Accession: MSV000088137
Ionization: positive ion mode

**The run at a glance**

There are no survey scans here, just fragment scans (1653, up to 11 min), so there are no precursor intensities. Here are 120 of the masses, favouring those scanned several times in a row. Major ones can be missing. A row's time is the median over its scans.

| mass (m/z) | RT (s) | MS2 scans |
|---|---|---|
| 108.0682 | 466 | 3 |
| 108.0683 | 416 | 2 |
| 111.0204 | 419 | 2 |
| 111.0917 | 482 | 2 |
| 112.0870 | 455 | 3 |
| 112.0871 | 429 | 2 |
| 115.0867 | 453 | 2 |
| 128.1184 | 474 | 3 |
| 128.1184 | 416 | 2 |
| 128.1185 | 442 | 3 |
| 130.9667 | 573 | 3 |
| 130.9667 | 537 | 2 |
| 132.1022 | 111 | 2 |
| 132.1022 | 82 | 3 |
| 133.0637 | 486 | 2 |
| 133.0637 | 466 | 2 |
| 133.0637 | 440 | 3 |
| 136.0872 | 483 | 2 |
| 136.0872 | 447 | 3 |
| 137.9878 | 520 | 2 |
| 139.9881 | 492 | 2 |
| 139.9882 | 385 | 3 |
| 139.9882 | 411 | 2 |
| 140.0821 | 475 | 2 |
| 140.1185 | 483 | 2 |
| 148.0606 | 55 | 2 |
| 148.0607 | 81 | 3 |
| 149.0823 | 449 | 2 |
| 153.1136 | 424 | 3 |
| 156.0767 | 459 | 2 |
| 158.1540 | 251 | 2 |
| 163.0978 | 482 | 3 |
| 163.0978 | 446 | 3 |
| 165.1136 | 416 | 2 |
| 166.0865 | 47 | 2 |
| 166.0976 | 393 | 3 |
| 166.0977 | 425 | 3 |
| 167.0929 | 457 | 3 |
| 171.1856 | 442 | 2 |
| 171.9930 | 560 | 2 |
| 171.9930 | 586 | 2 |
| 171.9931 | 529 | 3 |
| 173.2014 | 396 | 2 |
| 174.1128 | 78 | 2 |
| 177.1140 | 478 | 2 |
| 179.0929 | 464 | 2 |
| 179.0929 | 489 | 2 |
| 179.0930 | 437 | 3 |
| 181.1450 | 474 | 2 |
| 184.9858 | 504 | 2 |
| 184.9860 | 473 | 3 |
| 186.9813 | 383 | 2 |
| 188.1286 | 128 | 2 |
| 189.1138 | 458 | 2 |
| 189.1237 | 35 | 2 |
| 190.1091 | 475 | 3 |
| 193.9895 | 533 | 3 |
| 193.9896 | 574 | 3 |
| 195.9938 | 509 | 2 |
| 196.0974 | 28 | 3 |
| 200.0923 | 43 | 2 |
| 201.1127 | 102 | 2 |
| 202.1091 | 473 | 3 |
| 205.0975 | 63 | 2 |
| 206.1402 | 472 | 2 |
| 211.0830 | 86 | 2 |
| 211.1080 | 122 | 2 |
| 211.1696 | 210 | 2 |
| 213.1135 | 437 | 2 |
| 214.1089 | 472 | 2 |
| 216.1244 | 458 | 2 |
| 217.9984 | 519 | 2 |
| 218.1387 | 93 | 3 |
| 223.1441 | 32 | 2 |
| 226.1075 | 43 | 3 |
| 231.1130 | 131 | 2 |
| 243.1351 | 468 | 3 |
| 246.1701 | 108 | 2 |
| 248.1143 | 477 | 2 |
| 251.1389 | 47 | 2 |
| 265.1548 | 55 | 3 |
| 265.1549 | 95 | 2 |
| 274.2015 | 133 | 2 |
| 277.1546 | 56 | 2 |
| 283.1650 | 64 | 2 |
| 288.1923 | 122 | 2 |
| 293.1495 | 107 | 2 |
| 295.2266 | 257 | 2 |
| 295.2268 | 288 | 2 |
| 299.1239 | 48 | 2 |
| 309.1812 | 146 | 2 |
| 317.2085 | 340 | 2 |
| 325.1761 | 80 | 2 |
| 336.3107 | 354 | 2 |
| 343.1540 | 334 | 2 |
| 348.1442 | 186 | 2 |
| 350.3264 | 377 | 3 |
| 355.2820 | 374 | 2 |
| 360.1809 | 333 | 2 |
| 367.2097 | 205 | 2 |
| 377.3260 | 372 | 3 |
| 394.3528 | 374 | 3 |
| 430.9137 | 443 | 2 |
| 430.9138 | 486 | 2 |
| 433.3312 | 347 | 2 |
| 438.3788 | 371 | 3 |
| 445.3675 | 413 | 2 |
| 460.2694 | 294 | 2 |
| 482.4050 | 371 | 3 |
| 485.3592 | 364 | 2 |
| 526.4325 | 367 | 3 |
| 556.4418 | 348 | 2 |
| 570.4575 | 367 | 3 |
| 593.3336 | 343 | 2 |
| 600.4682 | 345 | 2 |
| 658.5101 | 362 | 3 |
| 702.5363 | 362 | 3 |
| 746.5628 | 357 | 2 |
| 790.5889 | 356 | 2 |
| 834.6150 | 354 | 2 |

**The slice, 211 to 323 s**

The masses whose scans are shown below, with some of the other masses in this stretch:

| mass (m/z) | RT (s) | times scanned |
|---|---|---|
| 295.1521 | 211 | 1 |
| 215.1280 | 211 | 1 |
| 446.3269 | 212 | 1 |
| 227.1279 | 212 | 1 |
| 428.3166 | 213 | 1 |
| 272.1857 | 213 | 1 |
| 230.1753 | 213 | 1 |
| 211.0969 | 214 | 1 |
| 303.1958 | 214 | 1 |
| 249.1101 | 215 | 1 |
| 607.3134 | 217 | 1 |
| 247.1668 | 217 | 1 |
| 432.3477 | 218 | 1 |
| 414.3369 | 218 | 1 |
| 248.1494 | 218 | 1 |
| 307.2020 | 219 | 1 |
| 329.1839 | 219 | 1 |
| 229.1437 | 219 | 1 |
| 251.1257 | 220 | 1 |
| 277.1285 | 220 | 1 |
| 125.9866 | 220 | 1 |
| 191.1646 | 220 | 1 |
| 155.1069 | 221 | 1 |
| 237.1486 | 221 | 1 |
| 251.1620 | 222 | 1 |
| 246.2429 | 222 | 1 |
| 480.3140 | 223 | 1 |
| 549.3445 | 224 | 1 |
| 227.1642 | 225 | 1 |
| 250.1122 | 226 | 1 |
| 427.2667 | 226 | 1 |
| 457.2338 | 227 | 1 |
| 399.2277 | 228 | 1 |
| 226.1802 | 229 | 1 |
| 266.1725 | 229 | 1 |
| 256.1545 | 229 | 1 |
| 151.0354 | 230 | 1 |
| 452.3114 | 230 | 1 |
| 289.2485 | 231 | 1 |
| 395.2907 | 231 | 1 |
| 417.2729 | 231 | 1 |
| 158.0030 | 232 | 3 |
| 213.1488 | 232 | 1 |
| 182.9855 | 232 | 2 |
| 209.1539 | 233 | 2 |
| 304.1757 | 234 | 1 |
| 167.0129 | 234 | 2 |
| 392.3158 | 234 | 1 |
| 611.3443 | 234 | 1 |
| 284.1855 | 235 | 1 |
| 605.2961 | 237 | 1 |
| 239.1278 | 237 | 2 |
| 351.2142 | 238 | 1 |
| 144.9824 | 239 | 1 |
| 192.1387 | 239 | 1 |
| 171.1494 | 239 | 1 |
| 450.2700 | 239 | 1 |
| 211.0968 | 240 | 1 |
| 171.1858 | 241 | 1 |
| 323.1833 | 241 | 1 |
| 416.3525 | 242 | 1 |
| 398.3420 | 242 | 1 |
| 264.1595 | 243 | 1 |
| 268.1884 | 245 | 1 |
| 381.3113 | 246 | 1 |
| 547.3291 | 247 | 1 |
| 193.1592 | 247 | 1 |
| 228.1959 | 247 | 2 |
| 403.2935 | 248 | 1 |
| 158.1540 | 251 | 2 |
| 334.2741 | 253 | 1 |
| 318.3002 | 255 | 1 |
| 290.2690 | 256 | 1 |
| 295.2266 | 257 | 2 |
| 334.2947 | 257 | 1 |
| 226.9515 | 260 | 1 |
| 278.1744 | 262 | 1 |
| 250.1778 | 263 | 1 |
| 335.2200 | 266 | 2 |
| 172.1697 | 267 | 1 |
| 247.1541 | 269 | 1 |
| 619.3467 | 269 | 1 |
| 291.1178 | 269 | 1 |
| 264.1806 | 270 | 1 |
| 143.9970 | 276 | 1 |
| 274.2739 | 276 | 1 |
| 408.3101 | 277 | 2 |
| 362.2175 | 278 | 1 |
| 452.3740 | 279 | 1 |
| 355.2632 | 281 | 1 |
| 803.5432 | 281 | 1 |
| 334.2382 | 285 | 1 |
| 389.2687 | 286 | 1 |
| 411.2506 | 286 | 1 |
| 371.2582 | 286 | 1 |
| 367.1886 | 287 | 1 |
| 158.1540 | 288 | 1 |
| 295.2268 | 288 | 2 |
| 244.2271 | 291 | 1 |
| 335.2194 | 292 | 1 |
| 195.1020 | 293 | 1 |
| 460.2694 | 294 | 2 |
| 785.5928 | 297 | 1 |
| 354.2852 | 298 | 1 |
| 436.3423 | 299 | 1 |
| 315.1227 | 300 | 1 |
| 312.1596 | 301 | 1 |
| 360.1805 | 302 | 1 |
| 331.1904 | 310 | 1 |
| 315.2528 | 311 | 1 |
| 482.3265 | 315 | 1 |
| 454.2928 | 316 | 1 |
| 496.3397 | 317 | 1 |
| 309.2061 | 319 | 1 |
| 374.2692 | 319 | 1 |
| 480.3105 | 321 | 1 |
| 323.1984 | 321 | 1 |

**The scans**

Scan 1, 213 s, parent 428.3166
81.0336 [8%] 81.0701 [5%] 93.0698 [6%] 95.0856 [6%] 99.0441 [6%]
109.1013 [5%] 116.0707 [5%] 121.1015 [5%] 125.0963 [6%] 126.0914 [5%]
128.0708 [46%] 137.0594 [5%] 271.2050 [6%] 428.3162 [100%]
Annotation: Best ion formula, uncertain: C27H42NO3+. Estimated probability 0.61.
Peak formulas, by exact mass:
81.0336 C5H5O+
81.0701 C6H9+
93.0698 C7H9+
95.0856 C7H11+
99.0441 C5H7O2+
109.1013 C8H13+
116.0707 C5H10NO2+
121.1015 C9H13+
125.0963 C8H13O+
126.0914 C7H12NO+
128.0708 C6H10NO2+
137.0594 C8H9O2+
271.2050 C19H27O+ loss of C8H15NO2
428.3162 C27H42NO3+ (precursor)

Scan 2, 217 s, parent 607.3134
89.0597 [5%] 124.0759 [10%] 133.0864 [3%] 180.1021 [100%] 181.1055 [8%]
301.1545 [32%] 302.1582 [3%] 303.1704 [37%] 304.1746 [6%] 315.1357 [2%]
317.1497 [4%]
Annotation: Best ion formula, uncertain: C33H43N4O7+. Estimated probability 0.89. Class: Tetrapyrroles and derivatives.
Peak formulas, by exact mass:
124.0759 C7H10NO+
180.1021 C10H14NO2+
301.1545 C17H21N2O3+
303.1704 C17H23N2O3+

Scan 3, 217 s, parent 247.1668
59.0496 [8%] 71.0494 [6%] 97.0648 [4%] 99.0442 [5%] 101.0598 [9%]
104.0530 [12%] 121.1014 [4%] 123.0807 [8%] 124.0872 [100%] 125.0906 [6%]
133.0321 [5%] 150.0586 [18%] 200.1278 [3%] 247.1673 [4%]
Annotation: The ion is C12H19N6+. A better scan would help confirm this. Estimated probability 0.95.
Peak formulas, by exact mass:
124.0872 C6H10N3+ loss of C6H9N3
247.1673 C12H19N6+ (precursor)

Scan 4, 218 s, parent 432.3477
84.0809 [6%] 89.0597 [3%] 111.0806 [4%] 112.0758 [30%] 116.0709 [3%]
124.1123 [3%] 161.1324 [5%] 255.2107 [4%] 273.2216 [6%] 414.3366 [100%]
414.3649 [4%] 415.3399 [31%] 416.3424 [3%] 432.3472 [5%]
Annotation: [M+H]+ of C27H45NO3; a weak lead is CC1CNC2C(C)C3C(CC4C5CCC6CC(O)CCC6(C)C5CCC43C)OC2(O)C1 or something close to it. Estimated probability 0.51. Class: Steroids and steroid derivatives.
Candidates for C27H45NO3 [M+H]+, with the chance of each:
CC1CNC2C(C)C3C(CC4C5CCC6CC(O)CCC6(C)C5CCC43C)OC2(O)C1 (0.35)
CC1CNC2(CC1O)OC1CC3C4CCC5CC(O)CCC5(C)C4CCC3(C)C1C2C (0.06)
Peimine, CC1CCC2N(C1)CC1C3CC4C(CC(O)C5CC(O)CCC54C)C3CCC1C2(C)O (0.03)
not listed (0.56)
Peak formulas, by exact mass:
84.0809 C5H10N+
112.0758 C6H10NO+
161.1324 C12H17+
255.2107 C19H27+ loss of C8H19NO3
273.2216 C19H29O+ loss of C8H17NO2
414.3366 C27H44NO2+ loss of H2O
432.3472 C27H46NO3+ (precursor)

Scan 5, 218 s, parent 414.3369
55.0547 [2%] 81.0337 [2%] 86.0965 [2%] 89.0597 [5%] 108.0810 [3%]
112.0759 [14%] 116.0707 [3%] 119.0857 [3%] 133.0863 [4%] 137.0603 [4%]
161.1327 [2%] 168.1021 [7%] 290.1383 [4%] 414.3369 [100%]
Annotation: Comes out with scan 4, and together they fit one molecule, C27H45NO3, as [M+H]+ there and [M+H-H2O]+ here. The ion is then C27H44NO2+.
Candidates for C27H43NO2 [M+H]+, with the chance of each:
CC(C)CCCC(C)C1CCC2C3CC(=O)C4=CC(=NO)CCC4(C)C3CCC12C (0.18)
CC(C)CCCC(C)C1CCC2C3CC(=O)C4=CNC(=O)CCC4(C)C3CCC12C (0.14)
CC(C)CCC1OC2CC3C4CCC5=CC(=O)C(N)CC5(C)C4CCC3(C)C2C1C (0.08)
CC(CN1CCCC(=O)C1)C1CCC2C3CC=C4CC(O)CCC4(C)C3CCC12C (0.07)
CC(CN1CCC(=O)CC1)C1CCC2C3CC=C4CC(O)CCC4(C)C3CCC12C (0.05)
not listed (0.48)
Peak formulas, by exact mass:
55.0547 C4H7+
81.0337 C5H5O+
86.0965 C5H12N+
108.0810 C7H10N+
112.0759 C6H10NO+
116.0707 C5H10NO2+
119.0857 C9H11+
137.0603 C8H9O2+
161.1327 C12H17+
168.1021 C9H14NO2+
414.3369 C27H44NO2+ (precursor)

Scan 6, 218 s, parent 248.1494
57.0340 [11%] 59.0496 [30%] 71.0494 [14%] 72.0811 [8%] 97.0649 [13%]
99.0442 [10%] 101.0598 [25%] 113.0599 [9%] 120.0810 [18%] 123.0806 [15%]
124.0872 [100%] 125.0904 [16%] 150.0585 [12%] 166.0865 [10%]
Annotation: Likely formula C11H18O5 ([M+NH4]+, ion C11H22NO5+). Estimated probability 0.71.
Peak formulas, by exact mass:
57.0340 C3H5O+ loss of C8H17NO4
59.0496 C3H7O+ loss of C8H15NO4
71.0494 C4H7O+ loss of C7H15NO4
97.0649 C6H9O+ loss of C5H13NO4
99.0442 C5H7O2+ loss of C6H15NO3
101.0598 C5H9O2+ loss of C6H13NO3
113.0599 C6H9O2+ loss of C5H13NO3
123.0806 C8H11O+
166.0865 C9H12NO2+

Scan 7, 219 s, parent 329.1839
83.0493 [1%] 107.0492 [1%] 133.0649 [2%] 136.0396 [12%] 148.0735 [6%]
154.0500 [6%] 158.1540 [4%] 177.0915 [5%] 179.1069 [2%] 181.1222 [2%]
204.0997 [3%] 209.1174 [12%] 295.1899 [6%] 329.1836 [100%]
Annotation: Likely formula C17H26N2O3 ([M+Na]+, ion C17H26N2NaO3+). Estimated probability 0.78.
Candidates for C17H26N2O3 [M+Na]+, with the chance of each:
8-[[4-(dimethylamino)benzoyl]amino]octanoic acid, CN(C)c1ccc(C(=O)NCCCCCCCC(=O)O)cc1 (0.07)
CC(C)(C)c1ccc(C(=O)NC(CCCCN)C(=O)O)cc1 (in silico) (0.05)
not listed (0.88)
Peak formulas, by exact mass:
83.0493 C5H7O+
107.0492 C7H7O+
133.0649 C9H9O+ loss of C8H17N2NaO2
136.0396 C7H6NO2+ loss of C10H20NNaO
148.0735 C7H11NNaO+ loss of C10H15NO2
154.0500 C7H8NO3+ loss of C10H18NNa
158.1540 C9H20NO+ loss of C8H6NNaO2
177.0915 C11H13O2+ loss of C6H13N2NaO
179.1069 C11H15O2+ loss of C6H11N2NaO
181.1222 C11H17O2+ loss of C6H9N2NaO
204.0997 C10H15NNaO2+ loss of C7H11NO
209.1174 C12H17O3+ loss of C5H9N2Na
329.1836 C17H26N2NaO3+ (precursor)

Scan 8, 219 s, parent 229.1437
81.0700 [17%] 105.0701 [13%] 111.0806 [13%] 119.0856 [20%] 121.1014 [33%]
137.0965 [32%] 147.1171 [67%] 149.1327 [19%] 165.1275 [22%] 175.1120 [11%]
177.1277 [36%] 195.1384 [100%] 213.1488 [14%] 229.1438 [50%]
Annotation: The ion is C12H21O4+. Estimated probability 0.99.
Peak formulas, by exact mass:
81.0700 C6H9+ loss of C6H12O4
105.0701 C8H9+
111.0806 C7H11O+ loss of C5H10O3
119.0856 C9H11+
121.1014 C9H13+ loss of C3H8O4
137.0965 C9H13O+ loss of C3H8O3
147.1171 C11H15+
149.1327 C11H17+ loss of CH4O4
165.1275 C11H17O+ loss of CH2O2 + H2O
175.1120 C12H15O+ loss of 3 H2O
229.1438 C12H21O4+ (precursor)

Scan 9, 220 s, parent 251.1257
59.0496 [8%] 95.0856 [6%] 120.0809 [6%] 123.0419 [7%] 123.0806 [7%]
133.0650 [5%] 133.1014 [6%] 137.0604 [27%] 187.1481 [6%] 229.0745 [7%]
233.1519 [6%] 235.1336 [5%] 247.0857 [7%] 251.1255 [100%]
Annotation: Fragments with one fitting formula: 123.0806 C8H11O+, 120.0809 C8H10N+, 95.0856 C7H11+, 59.0496 C3H7O+. Commonly read as 120.0809 (phenylalanine immonium), though other structures fit.

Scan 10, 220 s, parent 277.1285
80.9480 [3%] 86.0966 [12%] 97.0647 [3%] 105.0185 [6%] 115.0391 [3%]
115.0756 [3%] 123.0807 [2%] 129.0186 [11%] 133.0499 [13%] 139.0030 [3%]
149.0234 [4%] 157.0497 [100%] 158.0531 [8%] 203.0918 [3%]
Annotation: Fragments with one fitting formula: 157.0497 C7H9O4+, 133.0499 C5H9O4+, 129.0186 C5H5O4+, 105.0185 C3H5O4+, 86.0966 C5H12N+.

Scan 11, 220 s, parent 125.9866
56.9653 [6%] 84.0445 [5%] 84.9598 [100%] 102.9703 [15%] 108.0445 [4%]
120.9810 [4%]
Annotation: Likely calcium adduct ion: CaC3H4NO2+. Estimated probability 0.65.

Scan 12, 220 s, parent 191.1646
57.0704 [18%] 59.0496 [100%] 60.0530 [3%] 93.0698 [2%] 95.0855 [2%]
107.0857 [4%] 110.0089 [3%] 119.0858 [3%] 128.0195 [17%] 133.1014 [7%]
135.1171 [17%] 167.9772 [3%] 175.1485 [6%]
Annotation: Likely formula C10H22O3 ([M+H]+, ion C10H23O3+). Estimated probability 0.86. Class: Organooxygen compounds.
Candidates for C10H22O3 [M+H]+, with the chance of each:
1-(1-butoxypropan-2-yloxy)propan-2-ol, CCCCOCC(C)OCC(C)O (0.17)
not listed (0.83)
Peak formulas, by exact mass:
57.0704 C4H9+ loss of C6H14O3
59.0496 C3H7O+ loss of C7H16O2

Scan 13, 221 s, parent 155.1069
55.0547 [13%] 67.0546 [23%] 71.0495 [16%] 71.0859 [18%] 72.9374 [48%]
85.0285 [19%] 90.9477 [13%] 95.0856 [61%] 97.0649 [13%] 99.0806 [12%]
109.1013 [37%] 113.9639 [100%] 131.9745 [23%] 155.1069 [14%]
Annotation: The ion is C9H15O2+. Estimated probability 1.00.
Candidates, with the chance of each:
5-pentyl-3H-furan-2-one, CCCCCC1=CCC(=O)O1 as [M+H]+ (0.10)
4-oxononanoic acid, CCCCCC(=O)CCC(=O)O as [M+H-H2O]+ (0.06)
not listed (0.84)
Peak formulas, by exact mass:
55.0547 C4H7+ loss of C5H8O2
67.0546 C5H7+ loss of C4H8O2
71.0495 C4H7O+ loss of C5H8O
71.0859 C5H11+ loss of C4H4O2
85.0285 C4H5O2+ loss of C5H10
95.0856 C7H11+ loss of C2H4O2
97.0649 C6H9O+ loss of C3H6O
99.0806 C6H11O+ loss of C3H4O
109.1013 C8H13+ loss of CH2O2
155.1069 C9H15O2+ (precursor)

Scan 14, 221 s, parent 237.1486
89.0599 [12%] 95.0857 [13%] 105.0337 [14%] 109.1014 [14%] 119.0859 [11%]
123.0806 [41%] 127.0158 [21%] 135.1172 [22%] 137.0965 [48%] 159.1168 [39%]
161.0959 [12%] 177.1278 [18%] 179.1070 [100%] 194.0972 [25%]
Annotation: Likely formula C14H20O3 ([M+H]+, ion C14H21O3+). Estimated probability 0.77.
Candidates for C14H20O3 [M+H]+, with the chance of each:
CC(=O)C=C(C)C12OOC(C=C1C)CC2(C)C (0.47)
CC(=O)C=C(C)C12OC1(C)C1OC1CC2(C)C (0.12)
4-[5-(4-oxopentan-2-yl)furan-2-yl]pentan-2-one, CC(=O)CC(C)c1ccc(C(C)CC(C)=O)o1 (0.10)
not listed (0.31)
Peak formulas, by exact mass:
95.0857 C7H11+ loss of C7H10O3
105.0337 C7H5O+ loss of C7H16O2
109.1014 C8H13+ loss of C6H8O3
119.0859 C9H11+ loss of C5H10O3
123.0806 C8H11O+ loss of C6H10O2
135.1172 C10H15+ loss of C4H6O3
137.0965 C9H13O+ loss of C5H8O2
159.1168 C12H15+ loss of C2H6O3
161.0959 C11H13O+ loss of C3H8O2
177.1278 C12H17O+ loss of C2H4O2
179.1070 C11H15O2+ loss of C3H6O

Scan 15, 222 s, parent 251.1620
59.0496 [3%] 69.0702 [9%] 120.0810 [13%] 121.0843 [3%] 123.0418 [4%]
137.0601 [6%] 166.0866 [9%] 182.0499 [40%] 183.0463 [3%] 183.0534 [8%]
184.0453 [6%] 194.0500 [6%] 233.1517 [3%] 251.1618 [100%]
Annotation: Fragments with one fitting formula: 69.0702 C5H9+, 59.0496 C3H7O+.

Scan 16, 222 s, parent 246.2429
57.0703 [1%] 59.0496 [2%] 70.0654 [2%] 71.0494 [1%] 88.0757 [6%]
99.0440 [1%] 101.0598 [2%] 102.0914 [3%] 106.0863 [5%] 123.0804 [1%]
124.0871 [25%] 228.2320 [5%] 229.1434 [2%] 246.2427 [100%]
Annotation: The ion is C14H32NO2+.

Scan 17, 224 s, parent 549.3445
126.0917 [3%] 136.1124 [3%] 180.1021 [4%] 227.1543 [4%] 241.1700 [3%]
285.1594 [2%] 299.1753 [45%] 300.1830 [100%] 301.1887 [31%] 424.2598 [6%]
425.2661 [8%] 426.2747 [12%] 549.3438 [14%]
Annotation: Likely formula C32H44N4O4 ([M+H]+, ion C32H45N4O4+). Estimated probability 0.84. Class: Tetrapyrroles and derivatives. A better scan would help confirm this.
Peak formulas, by exact mass:
227.1543 C15H19N2+
299.1753 C18H23N2O2+
300.1830 C18H24N2O2+•
424.2598 C25H34N3O3+ loss of C7H11NO
426.2747 C25H36N3O3+ loss of C7H9NO
549.3438 C32H45N4O4+ (precursor)

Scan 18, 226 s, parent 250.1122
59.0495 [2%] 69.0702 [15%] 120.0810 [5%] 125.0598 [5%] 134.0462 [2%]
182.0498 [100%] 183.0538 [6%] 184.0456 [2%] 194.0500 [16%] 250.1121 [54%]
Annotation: [M+H]+ of C11H15N5S; best candidate, uncertain: N-(3-methylbut-2-enyl)-2-methylsulfanyl-7H-purin-6-amine, CSc1nc(NCC=C(C)C)c2[nH]cnc2n1. Estimated probability 0.61.
Candidates for C11H15N5S [M+H]+, with the chance of each:
N-(3-methylbut-2-enyl)-2-methylsulfanyl-7H-purin-6-amine, CSc1nc(NCC=C(C)C)c2[nH]cnc2n1 (0.61)
not listed (0.39)
Peak formulas, by exact mass:
69.0702 C5H9+ loss of C6H7N5S
120.0810 C8H10N+ loss of C3H6N4S
182.0498 C6H8N5S+ loss of C5H8
194.0500 C7H8N5S+ loss of C4H8
250.1121 C11H16N5S+ (precursor)

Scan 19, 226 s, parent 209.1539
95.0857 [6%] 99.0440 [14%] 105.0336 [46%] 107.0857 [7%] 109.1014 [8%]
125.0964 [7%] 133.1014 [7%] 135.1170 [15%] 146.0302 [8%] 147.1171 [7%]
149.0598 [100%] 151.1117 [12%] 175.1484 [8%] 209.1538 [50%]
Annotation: Likely formula C13H20O2 ([M+H]+, ion C13H21O2+).

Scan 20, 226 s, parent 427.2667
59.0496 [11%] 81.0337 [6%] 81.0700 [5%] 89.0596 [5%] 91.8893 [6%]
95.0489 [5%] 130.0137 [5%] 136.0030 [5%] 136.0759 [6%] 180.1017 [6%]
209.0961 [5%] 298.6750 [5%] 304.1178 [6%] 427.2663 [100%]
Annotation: The ion is C21H40NaO7+. This ion alone may not settle the call.

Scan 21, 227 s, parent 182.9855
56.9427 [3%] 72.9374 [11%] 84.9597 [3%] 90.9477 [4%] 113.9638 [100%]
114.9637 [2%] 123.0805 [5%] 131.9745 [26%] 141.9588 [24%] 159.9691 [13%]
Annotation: Reads as inorganic or metal-containing ion. Estimated probability 0.80.

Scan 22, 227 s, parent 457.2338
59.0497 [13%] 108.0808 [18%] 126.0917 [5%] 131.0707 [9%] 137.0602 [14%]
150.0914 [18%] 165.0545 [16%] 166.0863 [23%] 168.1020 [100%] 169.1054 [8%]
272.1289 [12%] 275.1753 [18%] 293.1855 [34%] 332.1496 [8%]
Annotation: Fragments with one fitting formula: 150.0914 C9H12NO+, 137.0602 C8H9O2+, 131.0707 C6H11O3+, 108.0808 C7H10N+, 59.0497 C3H7O+. Formula candidates: C25H33N2O6+, score 0.44.

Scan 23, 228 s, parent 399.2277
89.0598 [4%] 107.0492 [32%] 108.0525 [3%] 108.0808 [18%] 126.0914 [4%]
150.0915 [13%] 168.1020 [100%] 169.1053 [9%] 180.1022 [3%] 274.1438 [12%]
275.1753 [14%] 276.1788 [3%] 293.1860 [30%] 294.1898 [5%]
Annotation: Likely formula C23H30N2O4 ([M+H]+, ion C23H31N2O4+). Estimated probability 0.85.
Peak formulas, by exact mass:
107.0492 C7H7O+
108.0808 C7H10N+
150.0915 C9H12NO+
168.1020 C9H14NO2+
274.1438 C16H20NO3+ loss of C7H11NO
275.1753 C16H23N2O2+ loss of C7H8O2
293.1860 C16H25N2O3+ loss of C7H6O

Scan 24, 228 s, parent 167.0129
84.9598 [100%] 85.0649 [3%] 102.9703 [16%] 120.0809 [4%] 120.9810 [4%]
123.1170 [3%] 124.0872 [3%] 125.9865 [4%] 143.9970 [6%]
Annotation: Reads as inorganic or metal-containing ion. Estimated probability 0.80.

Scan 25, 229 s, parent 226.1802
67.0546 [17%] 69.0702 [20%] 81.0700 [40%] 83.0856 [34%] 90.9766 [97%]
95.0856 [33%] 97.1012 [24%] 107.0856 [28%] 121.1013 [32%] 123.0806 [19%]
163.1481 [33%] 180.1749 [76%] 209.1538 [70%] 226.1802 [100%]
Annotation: Best ion formula, uncertain: C13H24NO2+. Estimated probability 0.88.
Peak formulas, by exact mass:
67.0546 C5H7+ loss of C8H17NO2
69.0702 C5H9+ loss of C8H15NO2
81.0700 C6H9+ loss of C7H15NO2
83.0856 C6H11+ loss of C7H13NO2
95.0856 C7H11+ loss of C6H13NO2
97.1012 C7H13+ loss of C6H11NO2
107.0856 C8H11+ loss of C5H13NO2
121.1013 C9H13+ loss of C4H11NO2
123.0806 C8H11O+ loss of C5H13NO
163.1481 C12H19+ loss of CH5NO2
180.1749 C12H22N+ loss of CH2O2
209.1538 C13H21O2+ loss of NH3
226.1802 C13H24NO2+ (precursor)

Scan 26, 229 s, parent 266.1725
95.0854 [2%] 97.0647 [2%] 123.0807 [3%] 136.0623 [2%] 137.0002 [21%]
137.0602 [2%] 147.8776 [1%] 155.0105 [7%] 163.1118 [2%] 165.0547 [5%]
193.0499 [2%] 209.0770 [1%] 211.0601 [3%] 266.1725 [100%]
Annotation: Best ion formula, uncertain: C13H25NNaO3+. This ion alone may not settle the call.

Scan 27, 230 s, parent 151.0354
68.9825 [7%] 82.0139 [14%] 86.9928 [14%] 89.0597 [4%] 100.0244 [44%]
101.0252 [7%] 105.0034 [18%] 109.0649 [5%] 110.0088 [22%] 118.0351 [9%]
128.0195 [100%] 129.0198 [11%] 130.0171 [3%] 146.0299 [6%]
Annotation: Likely magnesium adduct ion: MgC5H7N2O2+. Estimated probability 0.79.

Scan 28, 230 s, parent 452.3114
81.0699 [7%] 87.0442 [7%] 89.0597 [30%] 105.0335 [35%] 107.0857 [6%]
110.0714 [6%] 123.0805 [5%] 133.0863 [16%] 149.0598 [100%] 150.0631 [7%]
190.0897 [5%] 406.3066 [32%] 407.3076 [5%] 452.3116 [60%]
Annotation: Likely formula C24H41N3O5 ([M+H]+, ion C24H42N3O5+). A better scan would help confirm this. Estimated probability 0.74.
Candidates for C24H41N3O5 [M+H]+, with the chance of each:
O=C(O)CCCCCCCCCCCCCCCCC(=O)NC(Cc1cnc[nH]1)C(=O)O (in silico) (0.13)
not listed (0.87)
Peak formulas, by exact mass:
81.0699 C6H9+
87.0442 C4H7O2+
105.0335 C7H5O+
107.0857 C8H11+
110.0714 C5H8N3+
123.0805 C8H11O+
149.0598 C9H9O2+
406.3066 C23H40N3O3+ loss of CH2O2
452.3116 C24H42N3O5+ (precursor)

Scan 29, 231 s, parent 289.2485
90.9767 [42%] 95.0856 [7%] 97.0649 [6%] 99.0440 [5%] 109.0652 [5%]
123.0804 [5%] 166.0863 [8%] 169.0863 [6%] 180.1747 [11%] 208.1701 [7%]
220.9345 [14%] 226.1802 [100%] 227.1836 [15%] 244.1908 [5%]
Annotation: Best ion formula, uncertain: C15H33N2O3+. Estimated probability 0.61.
Peak formulas, by exact mass:
95.0856 C7H11+
97.0649 C6H9O+
99.0440 C5H7O2+
109.0652 C7H9O+
123.0804 C8H11O+
180.1747 C12H22N+
208.1701 C13H22NO+
226.1802 C13H24NO2+
244.1908 C13H26NO3+ loss of C2H7N

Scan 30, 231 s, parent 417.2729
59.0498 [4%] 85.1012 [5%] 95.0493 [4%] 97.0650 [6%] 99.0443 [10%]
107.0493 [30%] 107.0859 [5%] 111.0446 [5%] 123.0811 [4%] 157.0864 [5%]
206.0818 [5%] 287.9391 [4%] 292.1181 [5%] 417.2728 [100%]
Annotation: Best ion formula, uncertain: C22H38N2NaO4+. This ion alone may not settle the call. Estimated probability 0.76.
Peak formulas, by exact mass:
59.0498 C3H7O+
85.1012 C6H13+
95.0493 C6H7O+
97.0650 C6H9O+
99.0443 C5H7O2+
107.0493 C7H7O+
107.0859 C8H11+
111.0446 C6H7O2+
123.0811 C8H11O+
157.0864 C8H13O3+
206.0818 C11H12NO3+
417.2728 C22H38N2NaO4+ (precursor)

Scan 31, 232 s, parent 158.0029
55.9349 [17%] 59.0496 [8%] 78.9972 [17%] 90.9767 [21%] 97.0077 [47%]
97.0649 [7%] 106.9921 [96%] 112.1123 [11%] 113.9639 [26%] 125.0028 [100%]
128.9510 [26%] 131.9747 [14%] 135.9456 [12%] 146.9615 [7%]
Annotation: Unassigned.

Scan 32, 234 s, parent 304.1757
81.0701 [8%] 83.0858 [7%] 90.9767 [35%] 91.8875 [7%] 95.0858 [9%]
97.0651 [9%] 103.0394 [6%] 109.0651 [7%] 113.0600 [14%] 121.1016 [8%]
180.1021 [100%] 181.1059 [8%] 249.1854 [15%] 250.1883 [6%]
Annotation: Best ion formula, uncertain: C14H26NO6+. Possibly formed in the source. Much of the strong signal is not assigned to this ion.

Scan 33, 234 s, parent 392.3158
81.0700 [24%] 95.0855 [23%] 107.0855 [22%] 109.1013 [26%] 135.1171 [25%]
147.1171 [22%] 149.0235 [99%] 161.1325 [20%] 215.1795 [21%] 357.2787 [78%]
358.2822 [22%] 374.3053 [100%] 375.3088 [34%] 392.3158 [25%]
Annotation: [M+H]+ of C24H41NO3; a weak lead is CC(CCC(=O)O)C1CCC2C3C(O)CC4CC(N)CCC4(C)C3CCC12C or something close to it. Estimated probability 0.51. Class: Steroids and steroid derivatives.
Candidates for C24H41NO3 [M+H]+, with the chance of each:
CC(CCC(=O)O)C1CCC2C3C(O)CC4CC(N)CCC4(C)C3CCC12C (0.12)
CC(CCC(=O)O)C1CCC2C3CCC4CC(N)CCC4(C)C3CC(O)C12C (0.08)
not listed (0.80)
Peak formulas, by exact mass:
81.0700 C6H9+
95.0855 C7H11+
107.0855 C8H11+
109.1013 C8H13+
135.1171 C10H15+
147.1171 C11H15+
149.0235 C8H5O3+
161.1325 C12H17+
215.1795 C16H23+ loss of C8H19NO3
357.2787 C24H37O2+ loss of H2O + NH3
374.3053 C24H40NO2+ loss of H2O
392.3158 C24H42NO3+ (precursor)

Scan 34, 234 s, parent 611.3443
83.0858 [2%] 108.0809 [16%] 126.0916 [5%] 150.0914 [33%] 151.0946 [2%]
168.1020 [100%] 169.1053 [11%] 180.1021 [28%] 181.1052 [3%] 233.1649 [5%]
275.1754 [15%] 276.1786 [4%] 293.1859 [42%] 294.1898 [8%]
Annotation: Best ion formula, uncertain: C33H47N4O7+. Estimated probability 0.85. Class: Tetrapyrroles and derivatives.
Peak formulas, by exact mass:
108.0809 C7H10N+
126.0916 C7H12NO+
150.0914 C9H12NO+
168.1020 C9H14NO2+
180.1021 C10H14NO2+
233.1649 C14H21N2O+
275.1754 C16H23N2O2+
293.1859 C16H25N2O3+

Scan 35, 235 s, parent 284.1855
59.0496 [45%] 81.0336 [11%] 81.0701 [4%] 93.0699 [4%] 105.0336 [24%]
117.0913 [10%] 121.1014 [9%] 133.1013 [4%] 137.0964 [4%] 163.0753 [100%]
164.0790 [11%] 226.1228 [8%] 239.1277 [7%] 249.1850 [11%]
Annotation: Best ion formula, uncertain: C15H26NO4+. Much of the strong signal is not assigned to this ion.

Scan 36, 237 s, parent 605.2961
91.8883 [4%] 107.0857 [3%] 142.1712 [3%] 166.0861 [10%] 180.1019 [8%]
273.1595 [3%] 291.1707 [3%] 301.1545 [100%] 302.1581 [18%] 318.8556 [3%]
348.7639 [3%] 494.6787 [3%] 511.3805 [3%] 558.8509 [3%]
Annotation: Likely formula C33H40N4O7 ([M+H]+, ion C33H41N4O7+). Estimated probability 0.87. Class: Tetrapyrroles and derivatives.
Peak formulas, by exact mass:
166.0861 C9H12NO2+
180.1019 C10H14NO2+
301.1545 C17H21N2O3+

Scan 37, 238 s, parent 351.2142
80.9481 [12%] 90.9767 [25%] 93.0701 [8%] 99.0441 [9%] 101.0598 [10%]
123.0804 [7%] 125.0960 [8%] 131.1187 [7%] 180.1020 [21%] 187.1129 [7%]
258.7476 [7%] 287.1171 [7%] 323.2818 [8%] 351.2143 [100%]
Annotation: The ion is C18H32NaO5+. This ion alone may not settle the call.

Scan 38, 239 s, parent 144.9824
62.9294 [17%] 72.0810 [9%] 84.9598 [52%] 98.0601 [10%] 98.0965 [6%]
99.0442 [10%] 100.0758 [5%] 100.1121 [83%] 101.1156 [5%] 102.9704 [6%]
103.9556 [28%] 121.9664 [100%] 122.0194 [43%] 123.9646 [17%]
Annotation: Reads as inorganic or metal-containing ion. A better scan would help confirm this. Estimated probability 0.78.

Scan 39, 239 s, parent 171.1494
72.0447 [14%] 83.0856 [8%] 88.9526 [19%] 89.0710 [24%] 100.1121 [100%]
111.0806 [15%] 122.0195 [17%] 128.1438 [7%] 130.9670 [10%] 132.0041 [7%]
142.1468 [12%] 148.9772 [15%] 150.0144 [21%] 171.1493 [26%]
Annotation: Likely formula C9H18N2O ([M+H]+, ion C9H19N2O+). Estimated probability 0.85.
Peak formulas, by exact mass:
72.0447 C3H6NO+ loss of C6H13N
83.0856 C6H11+ loss of C3H8N2O
89.0710 C3H9N2O+ loss of C6H10
100.1121 C6H14N+ loss of C3H5NO
111.0806 C7H11O+ loss of C2H8N2
128.1438 C8H18N+ loss of HNCO
171.1493 C9H19N2O+ (precursor)

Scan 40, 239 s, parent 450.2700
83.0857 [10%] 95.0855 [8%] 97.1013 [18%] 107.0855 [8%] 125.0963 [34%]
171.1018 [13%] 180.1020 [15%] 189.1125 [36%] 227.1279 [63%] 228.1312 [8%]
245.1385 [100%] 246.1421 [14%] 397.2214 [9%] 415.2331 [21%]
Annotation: Best ion formula, uncertain: C21H40NO9+.
Peak formulas, by exact mass:
83.0857 C6H11+
95.0855 C7H11+
97.1013 C7H13+
107.0855 C8H11+
125.0963 C8H13O+
171.1018 C9H15O3+
180.1020 C10H14NO2+
189.1125 C9H17O4+
227.1279 C12H19O4+
245.1385 C12H21O5+
397.2214 C21H33O7+ loss of 2 H2O + NH3
415.2331 C21H35O8+ loss of H2O + NH3

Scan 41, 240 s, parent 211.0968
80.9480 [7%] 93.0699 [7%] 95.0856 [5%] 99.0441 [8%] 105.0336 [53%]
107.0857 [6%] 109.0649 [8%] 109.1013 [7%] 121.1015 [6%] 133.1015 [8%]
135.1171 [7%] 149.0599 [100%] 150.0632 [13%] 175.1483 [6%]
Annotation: Best ion formula, uncertain: C11H15O4+. Estimated probability 0.83.
Candidates for C11H14O4 [M+H]+, with the chance of each:
2-(2-Hydroxyethoxy)ethyl benzoate, O=C(OCCOCCO)c1ccccc1 (0.14)
not listed (0.86)
Peak formulas, by exact mass:
93.0699 C7H9+ loss of C4H6O4
95.0856 C7H11+ loss of C4H4O4
99.0441 C5H7O2+ loss of C6H8O2
105.0336 C7H5O+ loss of C4H10O3
107.0857 C8H11+ loss of C3H4O4
109.0649 C7H9O+ loss of C4H6O3
109.1013 C8H13+ loss of C3H2O4
121.1015 C9H13+ loss of C2H2O4
133.1015 C10H13+ loss of CH2O4
149.0599 C9H9O2+ loss of C2H6O2

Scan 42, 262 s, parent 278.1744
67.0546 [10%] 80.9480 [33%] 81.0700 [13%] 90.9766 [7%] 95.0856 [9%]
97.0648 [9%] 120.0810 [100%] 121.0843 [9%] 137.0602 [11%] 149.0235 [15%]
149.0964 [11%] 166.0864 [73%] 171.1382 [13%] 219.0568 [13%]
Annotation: [M+H]+ of C16H23NO3; best candidate, uncertain: Phe-C7:0, CCCCCCC(=O)NC(Cc1ccccc1)C(=O)O. Estimated probability 0.59. Class: Carboxylic acids and derivatives.
Candidates for C16H23NO3 [M+H]+, with the chance of each:
Phe-C7:0, CCCCCCC(=O)NC(Cc1ccccc1)C(=O)O (0.59)
not listed (0.41)
Peak formulas, by exact mass:
67.0546 C5H7+
81.0700 C6H9+ loss of C10H15NO3
95.0856 C7H11+ loss of C9H13NO3
97.0648 C6H9O+ loss of C10H15NO2
120.0810 C8H10N+ loss of C8H14O3
137.0602 C8H9O2+ loss of C8H15NO
149.0235 C8H5O3+ loss of C8H19N
149.0964 C10H13O+ loss of C6H11NO2
166.0864 C9H12NO2+ loss of C7H12O
171.1382 C10H19O2+ loss of C6H5NO

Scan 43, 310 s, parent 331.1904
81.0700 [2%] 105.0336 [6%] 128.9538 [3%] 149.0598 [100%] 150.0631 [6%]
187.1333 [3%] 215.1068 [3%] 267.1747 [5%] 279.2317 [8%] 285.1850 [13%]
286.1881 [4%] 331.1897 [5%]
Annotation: [M+H]+ of C20H26O4; best candidate, uncertain: Carnosol, CC(C)c1cc2c(c(O)c1O)C13CCCC(C)(C)C1CC2OC3=O. Estimated probability 0.57.
Candidates for C20H26O4 [M+H]+, with the chance of each:
Carnosol, CC(C)c1cc2c(c(O)c1O)C13CCCC(C)(C)C1CC2OC3=O (0.57)
CC(C)c1cc(O)c2c(c1O)C1CC3C(C)(C)CCCC23C(=O)O1 (0.13)
CC(C)C1=CC(=O)C2=C(CCC3C(C)(C(=O)O)CCCC23C)C1=O (0.06)
CC(C)c1c(O)cc2c(c1O)C1CC3C(C)(C)CCCC23C(=O)O1 (0.05)
not listed (0.19)
Peak formulas, by exact mass:
105.0336 C7H5O+
149.0598 C9H9O2+ loss of C11H18O2
267.1747 C19H23O+ loss of CH2O2 + H2O
285.1850 C19H25O2+ loss of CH2O2
331.1897 C20H27O4+ (precursor)

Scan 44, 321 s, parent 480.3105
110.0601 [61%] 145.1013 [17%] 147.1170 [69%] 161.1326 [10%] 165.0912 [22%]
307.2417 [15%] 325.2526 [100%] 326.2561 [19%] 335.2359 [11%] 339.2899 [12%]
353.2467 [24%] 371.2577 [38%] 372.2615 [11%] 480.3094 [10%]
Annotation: Likely formula C30H41NO4 ([M+H]+, ion C30H42NO4+). Estimated probability 0.74.
Candidates for C30H41NO4 [M+H]+, with the chance of each:
CC(CCC(=O)Nc1ccc(O)cc1)C1CCC2C3CCC4CC(=O)CCC4(C)C3CC(=O)C12C (in silico) (0.09)
CC(CCC(=O)Nc1ccccc1O)C1CCC2C3CCC4CC(=O)CCC4(C)C3CC(=O)C12C (in silico) (0.06)
not listed (0.85)
Peak formulas, by exact mass:
110.0601 C6H8NO+
145.1013 C11H13+
147.1170 C11H15+
161.1326 C12H17+
165.0912 C10H13O2+
307.2417 C23H31+ loss of C7H11NO4
325.2526 C23H33O+ loss of C7H9NO3
371.2577 C24H35O3+ loss of C6H7NO
480.3094 C30H42NO4+ (precursor)

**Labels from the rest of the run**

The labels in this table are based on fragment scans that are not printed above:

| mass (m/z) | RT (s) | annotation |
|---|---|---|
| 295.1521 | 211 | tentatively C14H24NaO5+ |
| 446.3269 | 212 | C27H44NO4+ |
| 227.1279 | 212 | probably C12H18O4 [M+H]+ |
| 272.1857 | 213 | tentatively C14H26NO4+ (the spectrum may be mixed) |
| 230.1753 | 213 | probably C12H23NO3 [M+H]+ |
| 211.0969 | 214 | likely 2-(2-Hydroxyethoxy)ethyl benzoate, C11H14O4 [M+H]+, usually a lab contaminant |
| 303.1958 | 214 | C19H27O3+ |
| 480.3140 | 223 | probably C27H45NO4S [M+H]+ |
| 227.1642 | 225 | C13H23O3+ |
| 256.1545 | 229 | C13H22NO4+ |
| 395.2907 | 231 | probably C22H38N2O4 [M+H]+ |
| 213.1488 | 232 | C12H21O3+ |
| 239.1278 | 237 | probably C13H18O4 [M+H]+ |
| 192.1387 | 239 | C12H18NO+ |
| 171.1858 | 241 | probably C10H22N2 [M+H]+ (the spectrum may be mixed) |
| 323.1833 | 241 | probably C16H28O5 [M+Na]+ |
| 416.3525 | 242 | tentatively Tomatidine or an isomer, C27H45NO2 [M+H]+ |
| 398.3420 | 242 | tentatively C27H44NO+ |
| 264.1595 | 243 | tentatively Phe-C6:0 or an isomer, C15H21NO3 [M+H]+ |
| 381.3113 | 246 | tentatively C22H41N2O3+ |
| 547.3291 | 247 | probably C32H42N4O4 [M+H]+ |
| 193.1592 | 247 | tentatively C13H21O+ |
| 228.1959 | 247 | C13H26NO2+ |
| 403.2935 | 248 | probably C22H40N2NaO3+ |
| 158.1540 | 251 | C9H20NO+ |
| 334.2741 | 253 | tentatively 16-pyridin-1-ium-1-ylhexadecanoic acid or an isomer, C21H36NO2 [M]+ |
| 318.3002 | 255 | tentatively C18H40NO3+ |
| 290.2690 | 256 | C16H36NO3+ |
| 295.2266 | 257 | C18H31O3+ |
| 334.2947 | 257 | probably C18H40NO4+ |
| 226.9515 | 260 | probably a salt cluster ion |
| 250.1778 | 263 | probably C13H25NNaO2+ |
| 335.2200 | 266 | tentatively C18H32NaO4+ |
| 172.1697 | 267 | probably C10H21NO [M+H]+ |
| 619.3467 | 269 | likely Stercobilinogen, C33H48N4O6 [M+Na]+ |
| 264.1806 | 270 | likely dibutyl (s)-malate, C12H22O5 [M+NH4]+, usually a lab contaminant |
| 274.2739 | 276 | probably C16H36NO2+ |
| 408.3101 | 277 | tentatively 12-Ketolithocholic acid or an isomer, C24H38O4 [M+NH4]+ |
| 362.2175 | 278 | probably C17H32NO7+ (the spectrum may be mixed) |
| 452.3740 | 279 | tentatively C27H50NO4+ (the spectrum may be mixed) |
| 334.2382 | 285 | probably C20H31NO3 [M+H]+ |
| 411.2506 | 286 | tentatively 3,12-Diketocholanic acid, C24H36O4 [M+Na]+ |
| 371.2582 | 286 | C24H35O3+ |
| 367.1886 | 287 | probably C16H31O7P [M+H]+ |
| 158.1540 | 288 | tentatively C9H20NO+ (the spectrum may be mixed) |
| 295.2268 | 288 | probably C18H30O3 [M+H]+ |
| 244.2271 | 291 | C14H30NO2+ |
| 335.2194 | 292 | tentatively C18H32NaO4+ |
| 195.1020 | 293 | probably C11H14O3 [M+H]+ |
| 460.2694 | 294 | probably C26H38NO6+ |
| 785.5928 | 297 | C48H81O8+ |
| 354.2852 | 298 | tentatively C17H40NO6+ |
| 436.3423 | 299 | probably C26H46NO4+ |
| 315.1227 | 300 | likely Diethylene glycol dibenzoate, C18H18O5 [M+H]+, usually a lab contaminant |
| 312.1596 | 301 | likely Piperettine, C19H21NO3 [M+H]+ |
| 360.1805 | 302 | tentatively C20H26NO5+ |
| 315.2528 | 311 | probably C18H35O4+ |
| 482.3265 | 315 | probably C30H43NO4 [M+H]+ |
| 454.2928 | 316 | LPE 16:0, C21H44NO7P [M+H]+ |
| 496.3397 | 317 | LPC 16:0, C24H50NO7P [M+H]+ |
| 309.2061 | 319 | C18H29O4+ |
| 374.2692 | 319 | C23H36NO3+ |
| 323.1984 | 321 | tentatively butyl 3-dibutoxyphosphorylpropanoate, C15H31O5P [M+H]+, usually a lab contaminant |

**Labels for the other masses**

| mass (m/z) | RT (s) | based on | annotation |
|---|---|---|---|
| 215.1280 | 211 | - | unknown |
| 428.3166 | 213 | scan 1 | tentatively C27H42NO3+ |
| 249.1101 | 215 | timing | probably [M+Na]+ of the molecule that gives 227.1279 (C12H18O4) |
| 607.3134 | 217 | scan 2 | tentatively C33H43N4O7+ |
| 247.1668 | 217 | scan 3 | probably C12H19N6+ |
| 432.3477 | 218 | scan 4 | tentatively CC1CNC2C(C)C3C(CC4C5CCC6CC(O)CCC6(C)C5CCC43C)OC2(O)C1 or an isomer, C27H45NO3 [M+H]+ |
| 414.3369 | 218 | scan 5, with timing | probably [M+H-H2O]+ of the molecule that gives 432.3477 (C27H45NO3) |
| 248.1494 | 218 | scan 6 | probably C11H18O5 [M+NH4]+ |
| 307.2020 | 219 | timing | probably [M+H]+ of the molecule that gives 329.1839 (C17H26N2O3) |
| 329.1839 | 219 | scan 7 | probably C17H26N2O3 [M+Na]+ |
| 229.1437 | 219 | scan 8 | C12H21O4+ |
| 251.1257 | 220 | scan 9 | unknown |
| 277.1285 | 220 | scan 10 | unknown |
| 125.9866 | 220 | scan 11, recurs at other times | probably a calcium adduct ion (perhaps background, or a peak's tail) |
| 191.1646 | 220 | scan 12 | probably C10H22O3 [M+H]+ |
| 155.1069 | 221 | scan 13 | C9H15O2+ |
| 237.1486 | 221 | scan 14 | probably C14H20O3 [M+H]+ |
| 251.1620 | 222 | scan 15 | unknown |
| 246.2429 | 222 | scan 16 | probably C14H32NO2+ |
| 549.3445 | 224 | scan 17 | probably C32H44N4O4 [M+H]+ |
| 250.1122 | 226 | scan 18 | tentatively N-(3-methylbut-2-enyl)-2-methylsulfanyl-7H-purin-6-amine, C11H15N5S [M+H]+ |
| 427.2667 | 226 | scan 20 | probably C21H40NaO7+ |
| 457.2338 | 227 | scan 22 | unknown |
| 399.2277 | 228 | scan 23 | probably C23H30N2O4 [M+H]+ |
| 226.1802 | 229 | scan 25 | tentatively C13H24NO2+ |
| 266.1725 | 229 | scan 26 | tentatively C13H25NNaO3+ |
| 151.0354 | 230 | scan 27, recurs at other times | probably a magnesium adduct ion (perhaps background, or a peak's tail) |
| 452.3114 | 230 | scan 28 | probably C24H41N3O5 [M+H]+ |
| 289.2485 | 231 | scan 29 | tentatively C15H33N2O3+ |
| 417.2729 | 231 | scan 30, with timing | probably [M+Na]+ of the molecule that gives 395.2907 (C22H38N2O4) |
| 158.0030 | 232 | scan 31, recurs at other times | unknown (perhaps background, or a peak's tail) |
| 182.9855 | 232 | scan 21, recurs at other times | probably an inorganic or metal-containing ion (perhaps background, or a peak's tail) |
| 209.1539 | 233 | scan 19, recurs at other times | probably C13H20O2 [M+H]+ (perhaps background, or a peak's tail) |
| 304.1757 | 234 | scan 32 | tentatively C14H26NO6+ (the spectrum may be mixed) |
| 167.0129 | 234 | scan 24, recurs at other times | probably an inorganic or metal-containing ion (perhaps background, or a peak's tail) |
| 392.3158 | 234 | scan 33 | tentatively CC(CCC(=O)O)C1CCC2C3C(O)CC4CC(N)CCC4(C)C3CCC12C or an isomer, C24H41NO3 [M+H]+ |
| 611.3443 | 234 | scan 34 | tentatively C33H47N4O7+ |
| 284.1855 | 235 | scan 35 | tentatively C15H26NO4+ (the spectrum may be mixed) |
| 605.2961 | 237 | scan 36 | probably C33H40N4O7 [M+H]+ |
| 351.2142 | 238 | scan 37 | probably C18H32NaO5+ |
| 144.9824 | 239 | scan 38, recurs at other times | probably an inorganic or metal-containing ion (perhaps background, or a peak's tail) |
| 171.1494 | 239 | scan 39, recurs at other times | probably C9H18N2O [M+H]+ (perhaps background, or a peak's tail) |
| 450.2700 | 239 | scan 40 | tentatively C21H40NO9+ |
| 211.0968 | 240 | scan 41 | tentatively C11H15O4+ |
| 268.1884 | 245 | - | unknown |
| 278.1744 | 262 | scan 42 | tentatively Phe-C7:0, C16H23NO3 [M+H]+ |
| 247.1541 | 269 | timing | probably [M+H]+ of the molecule that gives 264.1806 (likely dibutyl (s)-malate), usually a lab contaminant |
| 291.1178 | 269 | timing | probably [M+2Na-H]+ of the molecule that gives 264.1806 (likely dibutyl (s)-malate), usually a lab contaminant |
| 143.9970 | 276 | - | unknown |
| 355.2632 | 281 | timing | probably [M+H-2H2O]+ of the molecule that gives 408.3101 (tentatively 12-Ketolithocholic acid or an isomer) |
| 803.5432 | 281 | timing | probably [2M+Na]+ of the molecule that gives 408.3101 (tentatively 12-Ketolithocholic acid or an isomer) |
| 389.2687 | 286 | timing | probably [M+H]+ of the molecule that gives 411.2506 (tentatively 3,12-Diketocholanic acid) |
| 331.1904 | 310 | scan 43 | tentatively Carnosol, C20H26O4 [M+H]+ |
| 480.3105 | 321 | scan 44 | probably C30H41NO4 [M+H]+ |

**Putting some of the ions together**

- At 212 s, 2 masses probably come from one molecule, C12H18O4: 227.1279 [M+H]+ and 249.1101 [M+Na]+.
- At 218 s, 2 masses probably come from one molecule, tentatively CC1CNC2C(C)C3C(CC4C5CCC6CC(O)CCC6(C)C5CCC43C)OC2(O)C1 or an isomer (C27H45NO3): 432.3477 [M+H]+ and 414.3369 [M+H-H2O]+.
- At 219 s, 2 masses probably come from one molecule, C17H26N2O3: 329.1839 [M+Na]+ and 307.2020 [M+H]+.
- At 231 s, 2 masses probably come from one molecule, C22H38N2O4: 395.2907 [M+H]+ and 417.2729 [M+Na]+.
- At 270 s, 3 masses probably come from one molecule, likely dibutyl (s)-malate (C12H22O5), usually a lab contaminant: 264.1806 [M+NH4]+, 247.1541 [M+H]+ and 291.1178 [M+2Na-H]+.
- At 277 s, 3 masses probably come from one molecule, tentatively 12-Ketolithocholic acid or an isomer (C24H38O4): 408.3101 [M+NH4]+, 355.2632 [M+H-2H2O]+ and 803.5432 [2M+Na]+.
- At 286 s, 2 masses probably come from one molecule, tentatively 3,12-Diketocholanic acid (C24H36O4): 411.2506 [M+Na]+ and 389.2687 [M+H]+.